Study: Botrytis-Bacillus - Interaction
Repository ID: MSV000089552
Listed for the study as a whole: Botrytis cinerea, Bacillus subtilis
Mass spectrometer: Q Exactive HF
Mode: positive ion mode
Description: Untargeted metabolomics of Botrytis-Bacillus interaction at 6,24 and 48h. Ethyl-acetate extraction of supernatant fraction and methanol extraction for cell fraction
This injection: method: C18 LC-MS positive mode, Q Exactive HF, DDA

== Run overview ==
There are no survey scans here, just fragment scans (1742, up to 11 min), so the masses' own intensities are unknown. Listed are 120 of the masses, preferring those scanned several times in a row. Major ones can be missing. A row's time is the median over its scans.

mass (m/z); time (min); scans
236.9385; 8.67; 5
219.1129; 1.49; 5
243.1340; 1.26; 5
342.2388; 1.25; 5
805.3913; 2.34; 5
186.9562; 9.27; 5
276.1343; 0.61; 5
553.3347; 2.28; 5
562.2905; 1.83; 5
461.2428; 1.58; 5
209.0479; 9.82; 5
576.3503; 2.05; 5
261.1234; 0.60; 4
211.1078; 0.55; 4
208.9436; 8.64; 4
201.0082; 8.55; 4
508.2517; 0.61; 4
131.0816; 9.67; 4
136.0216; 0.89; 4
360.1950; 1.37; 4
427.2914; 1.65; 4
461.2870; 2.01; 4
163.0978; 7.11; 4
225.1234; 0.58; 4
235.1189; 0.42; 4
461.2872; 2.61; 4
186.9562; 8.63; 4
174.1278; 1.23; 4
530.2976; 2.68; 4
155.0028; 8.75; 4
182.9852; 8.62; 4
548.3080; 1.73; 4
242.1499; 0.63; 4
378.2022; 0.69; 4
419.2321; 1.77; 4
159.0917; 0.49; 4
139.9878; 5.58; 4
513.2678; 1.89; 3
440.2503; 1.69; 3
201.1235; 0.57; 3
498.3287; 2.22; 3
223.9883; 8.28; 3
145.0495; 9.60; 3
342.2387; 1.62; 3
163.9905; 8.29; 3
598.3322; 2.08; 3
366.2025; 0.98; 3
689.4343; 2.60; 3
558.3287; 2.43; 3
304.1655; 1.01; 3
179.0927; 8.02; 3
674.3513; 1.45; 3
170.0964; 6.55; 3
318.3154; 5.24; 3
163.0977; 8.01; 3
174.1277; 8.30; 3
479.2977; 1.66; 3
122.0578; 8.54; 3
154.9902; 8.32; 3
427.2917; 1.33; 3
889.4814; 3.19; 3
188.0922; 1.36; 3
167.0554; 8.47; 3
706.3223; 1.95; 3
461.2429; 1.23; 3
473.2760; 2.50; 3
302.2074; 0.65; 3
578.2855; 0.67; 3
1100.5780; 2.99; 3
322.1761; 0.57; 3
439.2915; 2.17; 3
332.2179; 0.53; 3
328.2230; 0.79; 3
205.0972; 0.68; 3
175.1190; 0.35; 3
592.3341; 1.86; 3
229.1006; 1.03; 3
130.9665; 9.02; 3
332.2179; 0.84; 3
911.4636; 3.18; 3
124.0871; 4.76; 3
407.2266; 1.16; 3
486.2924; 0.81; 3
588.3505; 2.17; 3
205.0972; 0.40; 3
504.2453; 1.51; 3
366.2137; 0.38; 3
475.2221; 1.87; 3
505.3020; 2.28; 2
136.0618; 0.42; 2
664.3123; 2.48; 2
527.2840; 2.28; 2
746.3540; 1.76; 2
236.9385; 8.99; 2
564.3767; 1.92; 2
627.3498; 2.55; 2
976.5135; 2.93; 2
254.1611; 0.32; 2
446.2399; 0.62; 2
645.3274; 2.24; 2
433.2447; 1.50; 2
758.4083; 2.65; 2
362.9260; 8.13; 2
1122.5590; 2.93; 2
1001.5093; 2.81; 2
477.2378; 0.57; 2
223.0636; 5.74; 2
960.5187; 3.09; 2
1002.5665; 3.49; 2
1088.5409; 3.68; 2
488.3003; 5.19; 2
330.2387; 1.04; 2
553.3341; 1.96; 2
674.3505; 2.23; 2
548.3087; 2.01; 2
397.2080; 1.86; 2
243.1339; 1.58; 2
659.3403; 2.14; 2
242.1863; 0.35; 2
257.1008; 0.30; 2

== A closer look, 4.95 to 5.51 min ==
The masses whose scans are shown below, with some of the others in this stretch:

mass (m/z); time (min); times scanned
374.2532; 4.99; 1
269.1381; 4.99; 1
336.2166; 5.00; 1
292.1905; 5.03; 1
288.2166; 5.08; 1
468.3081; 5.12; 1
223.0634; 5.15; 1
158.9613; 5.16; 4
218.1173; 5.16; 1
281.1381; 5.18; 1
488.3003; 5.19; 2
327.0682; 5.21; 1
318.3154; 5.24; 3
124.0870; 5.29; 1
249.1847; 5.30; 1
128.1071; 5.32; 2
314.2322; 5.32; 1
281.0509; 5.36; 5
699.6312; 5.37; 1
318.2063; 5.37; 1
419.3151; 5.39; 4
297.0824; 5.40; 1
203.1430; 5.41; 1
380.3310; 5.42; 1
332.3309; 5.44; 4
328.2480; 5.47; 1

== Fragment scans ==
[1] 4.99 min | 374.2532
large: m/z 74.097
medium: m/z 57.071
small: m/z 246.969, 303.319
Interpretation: Tentative composition C19H36NO6+.
Peak formulas, by exact mass:
- 57.071 = C4H9+
- 74.097 = C4H12N+

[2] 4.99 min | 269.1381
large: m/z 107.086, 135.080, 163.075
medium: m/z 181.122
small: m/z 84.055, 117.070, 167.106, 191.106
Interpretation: Composition C14H21O5+; not identified further.
Peak formulas, by exact mass:
- 107.086 = C8H11+
- 117.070 = C9H9+
- 135.080 = C9H11O+
- 163.075 = C10H11O2+
- 181.122 = C11H17O2+ loss of C3H4O3
- 191.106 = C12H15O2+ loss of C2H6O3

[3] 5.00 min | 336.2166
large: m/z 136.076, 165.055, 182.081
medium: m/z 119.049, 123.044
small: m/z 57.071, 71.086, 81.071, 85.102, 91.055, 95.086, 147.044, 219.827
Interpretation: Level 2: C10:0 N-Acyl Tyrosine | C19H29NO4 | [M+H]+ | CCCCCCCCCC(=O)NC(Cc1ccc(O)cc1)C(=O)O. Compound class: Organic acids and derivatives / Carboxylic acids and derivatives.
Peak formulas, by exact mass:
- 57.071 = C4H9+ from *CCCC
- 71.086 = C5H11+ from *CCCCC
- 81.071 = C6H9+
- 85.102 = C6H13+ from *CCCCCC
- 91.055 = C7H7+ benzyl/tropylium
- 95.086 = C7H11+
- 119.049 = C8H7O+
- 123.044 = C7H7O2+
- 136.076 = C8H10NO+ tyrosine immonium
- 147.044 = C9H7O2+
- 165.055 = C9H9O3+ from *C(Cc1ccc(O)cc1)C(=O)O
- 182.081 = C9H12NO3+ from *NC(Cc1ccc(O)cc1)C(=O)O

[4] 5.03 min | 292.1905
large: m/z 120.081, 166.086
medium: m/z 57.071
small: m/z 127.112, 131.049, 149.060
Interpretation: [M+H]+, C17H25NO3, CCCCCCCC(=O)NC(Cc1ccccc1)C(=O)O, Phe-C8:0 [level 2].
Peak formulas, by exact mass:
- 57.071 = C4H9+ from *CCCC
- 120.081 = C8H10N+ phenylalanine immonium
- 127.112 = C8H15O+ from *C(=O)CCCCCCC
- 131.049 = C9H7O+
- 149.060 = C9H9O2+ from *C(Cc1ccccc1)C(=O)O
- 166.086 = C9H12NO2+ from *NC(Cc1ccccc1)C(=O)O

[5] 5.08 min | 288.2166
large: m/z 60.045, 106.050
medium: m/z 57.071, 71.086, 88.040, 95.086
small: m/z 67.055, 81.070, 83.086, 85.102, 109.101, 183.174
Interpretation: C15H29NO4, [M+H]+, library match (level 2). SMILES CCCCCCCCCCCC(=O)NC(CO)C(=O)O Chain isomers are possible.
Peak formulas, by exact mass:
- 57.071 = C4H9+
- 60.045 = C2H6NO+
- 67.055 = C5H7+
- 71.086 = C5H11+
- 81.070 = C6H9+
- 83.086 = C6H11+
- 85.102 = C6H13+
- 88.040 = C3H6NO2+
- 95.086 = C7H11+
- 106.050 = C3H8NO3+
- 109.101 = C8H13+

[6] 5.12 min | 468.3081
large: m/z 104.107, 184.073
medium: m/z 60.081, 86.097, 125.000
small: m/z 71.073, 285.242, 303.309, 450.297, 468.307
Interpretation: Lipid: LPC 14:0 (C22H46NO7P, [M+H]+).
Peak formulas, by exact mass:
- 60.081 = C3H10N+
- 86.097 = C5H12N+
- 104.107 = C5H14NO+
- 125.000 = C2H6O4P+
- 184.073 = C5H15NO4P+
- 468.307 = C22H47NO7P+ (precursor)

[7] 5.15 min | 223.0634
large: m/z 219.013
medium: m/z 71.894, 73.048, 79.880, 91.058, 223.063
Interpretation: Likely metal adduct ion. This scan alone may not settle the call.

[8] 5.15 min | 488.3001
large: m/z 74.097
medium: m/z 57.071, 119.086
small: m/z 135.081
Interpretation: Formula candidates: C28H42NO6+, score 0.62. Assuming C28H42NO6+: assigned ions: 135.081 C9H11O+, 119.086 C9H11+, 74.097 C4H12N+, 57.071 C4H9+. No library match.

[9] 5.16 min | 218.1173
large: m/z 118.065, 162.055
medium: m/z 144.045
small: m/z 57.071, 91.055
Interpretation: Likely formula C13H15NO2 ([M+H]+, ion C13H16NO2+). Likely class: Indoles and derivatives.
Peak formulas, by exact mass:
- 57.071 = C4H9+
- 118.065 = C8H8N+
- 144.045 = C9H6NO+ loss of C4H10O
- 162.055 = C9H8NO2+ loss of C4H8
Candidates for C13H15NO2 [M+H]+, with the chance of each:
- 2-methylpropyl 1H-indole-3-carboxylate, CC(C)COC(=O)c1c[nH]c2ccccc12, p=0.11
- something else, p=0.89

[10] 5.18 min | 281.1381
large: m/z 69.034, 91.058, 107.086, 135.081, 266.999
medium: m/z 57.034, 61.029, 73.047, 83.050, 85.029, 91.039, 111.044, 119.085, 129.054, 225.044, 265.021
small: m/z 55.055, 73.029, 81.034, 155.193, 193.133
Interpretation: Composition C15H21O5+; not identified further.
Peak formulas, by exact mass:
- 55.055 = C4H7+
- 57.034 = C3H5O+
- 61.029 = C2H5O2+
- 69.034 = C4H5O+
- 73.029 = C3H5O2+
- 81.034 = C5H5O+
- 83.050 = C5H7O+
- 85.029 = C4H5O2+
- 91.039 = C3H7O3+
- 107.086 = C8H11+
- 111.044 = C6H7O2+
- 119.085 = C9H11+
- 129.054 = C6H9O3+
- 135.081 = C9H11O+
Candidates, with the chance of each:
- Cc1ccc(C2OC(CO)C(O)C(C(O)CO)O2)cc1C as [M+H-H2O]+, p=0.08
- Cc1ccc(C2OCC3OCC(O)C(O)C3O2)cc1C as [M+H]+ (in silico), p=0.04
- something else, p=0.88

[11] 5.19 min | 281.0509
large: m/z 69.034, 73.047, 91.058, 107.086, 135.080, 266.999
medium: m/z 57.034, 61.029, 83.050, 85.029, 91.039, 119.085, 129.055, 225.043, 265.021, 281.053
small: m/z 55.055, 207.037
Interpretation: Likely siloxane background ion.

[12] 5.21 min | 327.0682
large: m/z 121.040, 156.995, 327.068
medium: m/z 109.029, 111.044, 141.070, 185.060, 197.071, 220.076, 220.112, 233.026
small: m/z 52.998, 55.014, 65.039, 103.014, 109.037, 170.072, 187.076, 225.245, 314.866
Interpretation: [M+H]+ of C18H14O4S; best candidate, uncertain: 4-(4-phenoxyphenyl)sulfonylphenol, O=S(=O)(c1ccc(O)cc1)c1ccc(Oc2ccccc2)cc1. Likely class: Benzene and substituted derivatives.
Peak formulas, by exact mass:
- 65.039 = C5H5+
- 109.029 = C6H5O2+
- 111.044 = C6H7O2+
- 141.070 = C11H9+
- 156.995 = C6H5O3S+
- 185.060 = C12H9O2+
- 187.076 = C12H11O2+
- 233.026 = C12H9O3S+ loss of C6H6O
- 327.068 = C18H15O4S+ (precursor)
Candidates for C18H14O4S [M+H]+, with the chance of each:
- 4-(4-phenoxyphenyl)sulfonylphenol, O=S(=O)(c1ccc(O)cc1)c1ccc(Oc2ccccc2)cc1, p=0.69
- 4-[4-(4-hydroxyphenyl)sulfonylphenyl]phenol, O=S(=O)(c1ccc(O)cc1)c1ccc(-c2ccc(O)cc2)cc1, p=0.06
- something else, p=0.25

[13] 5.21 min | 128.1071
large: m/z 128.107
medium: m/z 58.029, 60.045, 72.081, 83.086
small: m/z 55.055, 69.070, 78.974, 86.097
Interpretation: Composition C7H14NO+; not identified further.
Peak formulas, by exact mass:
- 55.055 = C4H7+ loss of C3H7NO
- 58.029 = C2H4NO+ loss of C5H10
- 60.045 = C2H6NO+ loss of C5H8
- 69.070 = C5H9+ loss of C2H5NO
- 72.081 = C4H10N+ loss of C3H4O
- 83.086 = C6H11+ loss of CH3NO
- 86.097 = C5H12N+ loss of C2H2O
- 128.107 = C7H14NO+ (precursor)

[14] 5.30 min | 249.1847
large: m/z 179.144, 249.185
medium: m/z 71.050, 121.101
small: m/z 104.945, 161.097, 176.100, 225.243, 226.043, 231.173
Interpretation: Likely formula C16H24O2 ([M+H]+, ion C16H25O2+).
Peak formulas, by exact mass:
- 71.050 = C4H7O+
- 121.101 = C9H13+
- 161.097 = C11H13O+ loss of C5H12O
- 179.144 = C12H19O+ loss of C4H6O
- 249.185 = C16H25O2+ (precursor)

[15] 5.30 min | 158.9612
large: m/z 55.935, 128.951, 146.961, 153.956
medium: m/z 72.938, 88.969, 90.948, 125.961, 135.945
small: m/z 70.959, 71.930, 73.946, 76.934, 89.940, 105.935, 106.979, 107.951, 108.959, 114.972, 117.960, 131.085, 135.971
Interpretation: Likely inorganic or metal-containing ion.

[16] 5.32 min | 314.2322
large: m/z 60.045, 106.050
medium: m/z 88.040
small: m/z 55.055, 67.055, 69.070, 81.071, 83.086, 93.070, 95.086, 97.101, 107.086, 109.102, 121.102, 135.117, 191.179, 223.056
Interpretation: Composition C17H32NO4+; not identified further. Likely class: Carboxylic acids and derivatives.
Peak formulas, by exact mass:
- 60.045 = C2H6NO+
- 67.055 = C5H7+
- 69.070 = C5H9+
- 83.086 = C6H11+
- 88.040 = C3H6NO2+
- 95.086 = C7H11+
- 106.050 = C3H8NO3+
- 109.102 = C8H13+
- 121.102 = C9H13+

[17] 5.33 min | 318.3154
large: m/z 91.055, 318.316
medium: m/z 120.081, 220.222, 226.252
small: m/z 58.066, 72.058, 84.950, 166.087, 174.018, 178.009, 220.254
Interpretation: [M]+ of C22H40N; probably Benzalkonium, CCCCCCCCCCCCC[N+](C)(C)Cc1ccccc1 or a near isomer. Likely class: Benzene and substituted derivatives.
Peak formulas, by exact mass:
- 58.066 = C3H8N+
- 91.055 = C7H7+
- 120.081 = C8H10N+
- 226.252 = C15H32N+ loss of C7H8
- 318.316 = C22H40N+ (precursor)

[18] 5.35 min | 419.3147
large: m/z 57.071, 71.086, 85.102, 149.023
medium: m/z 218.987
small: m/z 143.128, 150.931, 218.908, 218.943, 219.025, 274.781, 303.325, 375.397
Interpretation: Likely formula C26H42O4 ([M+H]+, ion C26H43O4+). Likely class: Benzene and substituted derivatives.
Peak formulas, by exact mass:
- 57.071 = C4H9+
- 71.086 = C5H11+
- 85.102 = C6H13+
- 149.023 = C8H5O3+

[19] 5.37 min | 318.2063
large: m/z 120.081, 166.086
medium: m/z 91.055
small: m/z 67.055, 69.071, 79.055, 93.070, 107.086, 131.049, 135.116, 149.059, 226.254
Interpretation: Composition C19H28NO3+; not identified further. Likely class: Carboxylic acids and derivatives.
Peak formulas, by exact mass:
- 67.055 = C5H7+
- 91.055 = C7H7+
- 93.070 = C7H9+
- 107.086 = C8H11+
- 120.081 = C8H10N+
- 135.116 = C10H15+
- 166.086 = C9H12NO2+

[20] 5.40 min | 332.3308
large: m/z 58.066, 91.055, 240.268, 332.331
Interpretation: [M]+ of C23H42N: Benzyl-dimethyl-tetradecylammonium, CCCCCCCCCCCCCC[N+](C)(C)Cc1ccccc1, or an isomer much like it. Likely class: Benzene and substituted derivatives.
Peak formulas, by exact mass:
- 58.066 = C3H8N+
- 91.055 = C7H7+
- 240.268 = C16H34N+ loss of C7H8
- 332.331 = C23H42N+ (precursor)

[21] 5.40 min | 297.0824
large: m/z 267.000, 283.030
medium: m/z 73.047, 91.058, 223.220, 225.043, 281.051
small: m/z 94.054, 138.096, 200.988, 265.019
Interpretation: Likely iron adduct ion: FeC10H25O4S+.

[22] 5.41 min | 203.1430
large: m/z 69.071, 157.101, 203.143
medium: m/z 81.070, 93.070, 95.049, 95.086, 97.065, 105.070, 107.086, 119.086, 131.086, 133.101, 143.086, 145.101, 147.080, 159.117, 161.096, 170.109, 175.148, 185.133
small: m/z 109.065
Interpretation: Composition C14H19O+; not identified further.
Peak formulas, by exact mass:
- 69.071 = C5H9+
- 81.070 = C6H9+
- 93.070 = C7H9+
- 95.049 = C6H7O+
- 95.086 = C7H11+
- 97.065 = C6H9O+
- 105.070 = C8H9+ loss of C6H10O
- 107.086 = C8H11+ loss of C6H8O
- 109.065 = C7H9O+ loss of C7H10
- 119.086 = C9H11+ loss of C5H8O
- 131.086 = C10H11+ loss of C4H8O
- 133.101 = C10H13+ loss of C4H6O
- 143.086 = C11H11+ loss of C3H8O
- 145.101 = C11H13+ loss of C3H6O
- 147.080 = C10H11O+ loss of C4H8
- 157.101 = C12H13+ loss of C2H6O
- 159.117 = C12H15+ loss of C2H4O
- 161.096 = C11H13O+ loss of C3H6
- 170.109 = C13H14+•
- 175.148 = C13H19+ loss of CO
- 185.133 = C14H17+ loss of H2O
- 203.143 = C14H19O+ (precursor)

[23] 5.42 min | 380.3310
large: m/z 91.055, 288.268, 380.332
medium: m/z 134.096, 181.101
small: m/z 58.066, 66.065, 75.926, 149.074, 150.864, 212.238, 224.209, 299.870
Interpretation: Likely formula C27H42N ([M]+, ion C27H42N+). Likely class: Benzene and substituted derivatives.
Peak formulas, by exact mass:
- 91.055 = C7H7+
- 134.096 = C9H12N+
- 181.101 = C14H13+
- 380.332 = C27H42N+ (precursor)
Candidates for C27H42N [M]+, with the chance of each:
- dibenzyl-dodecyl-methylazanium, CCCCCCCCCCCC[N+](C)(Cc1ccccc1)Cc1ccccc1, p=0.48
- something else, p=0.52

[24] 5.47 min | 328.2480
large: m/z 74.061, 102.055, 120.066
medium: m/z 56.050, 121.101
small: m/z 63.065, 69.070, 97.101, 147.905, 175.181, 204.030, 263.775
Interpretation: [M+H]+ of FA 14:1 amide of threonine, C18H33NO4.
Peak formulas, by exact mass:
- 56.050 = C3H6N+
- 69.070 = C5H9+
- 74.061 = C3H8NO+
- 97.101 = C7H13+
- 102.055 = C4H8NO2+
- 120.066 = C4H10NO3+
- 121.101 = C9H13+

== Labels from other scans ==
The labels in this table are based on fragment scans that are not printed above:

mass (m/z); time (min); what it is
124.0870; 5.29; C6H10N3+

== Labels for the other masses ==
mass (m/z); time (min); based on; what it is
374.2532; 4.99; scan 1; tentatively C19H36NO6+
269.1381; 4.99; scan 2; C14H21O5+
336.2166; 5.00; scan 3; putatively C10:0 N-Acyl Tyrosine, C19H29NO4 [M+H]+
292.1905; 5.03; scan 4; putatively Phe-C8:0, C17H25NO3 [M+H]+
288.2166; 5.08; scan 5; putatively CCCCCCCCCCCC(=O)NC(CO)C(=O)O or an isomer, C15H29NO4 [M+H]+
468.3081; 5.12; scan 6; LPC 14:0, C22H46NO7P [M+H]+
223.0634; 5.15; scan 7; probably a metal adduct ion
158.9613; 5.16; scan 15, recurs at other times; probably an inorganic or metal-containing ion (perhaps background, or a peak's tail)
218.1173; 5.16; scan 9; probably C13H15NO2 [M+H]+
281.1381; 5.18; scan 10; C15H21O5+
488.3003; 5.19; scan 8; unlabelled
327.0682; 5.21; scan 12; tentatively 4-(4-phenoxyphenyl)sulfonylphenol, C18H14O4S [M+H]+
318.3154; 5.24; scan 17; likely Benzalkonium or an isomer, C22H40N [M]+, usually a lab contaminant
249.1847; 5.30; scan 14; probably C16H24O2 [M+H]+
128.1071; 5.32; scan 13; C7H14NO+
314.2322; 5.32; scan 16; C17H32NO4+
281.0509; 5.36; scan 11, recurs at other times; probably a siloxane background ion (perhaps background, or a peak's tail)
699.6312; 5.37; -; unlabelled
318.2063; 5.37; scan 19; C19H28NO3+
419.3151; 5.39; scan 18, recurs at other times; probably C26H42O4 [M+H]+ (perhaps background, or a peak's tail)
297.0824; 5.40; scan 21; probably an iron adduct ion
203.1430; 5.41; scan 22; C14H19O+
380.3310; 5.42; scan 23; probably C27H42N [M]+
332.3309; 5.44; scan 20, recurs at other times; Benzyl-dimethyl-tetradecylammonium or an isomer, C23H42N [M]+, usually a lab contaminant (perhaps background, or a peak's tail)
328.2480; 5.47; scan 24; FA 14:1 amide of threonine, C18H33NO4 [M+H]+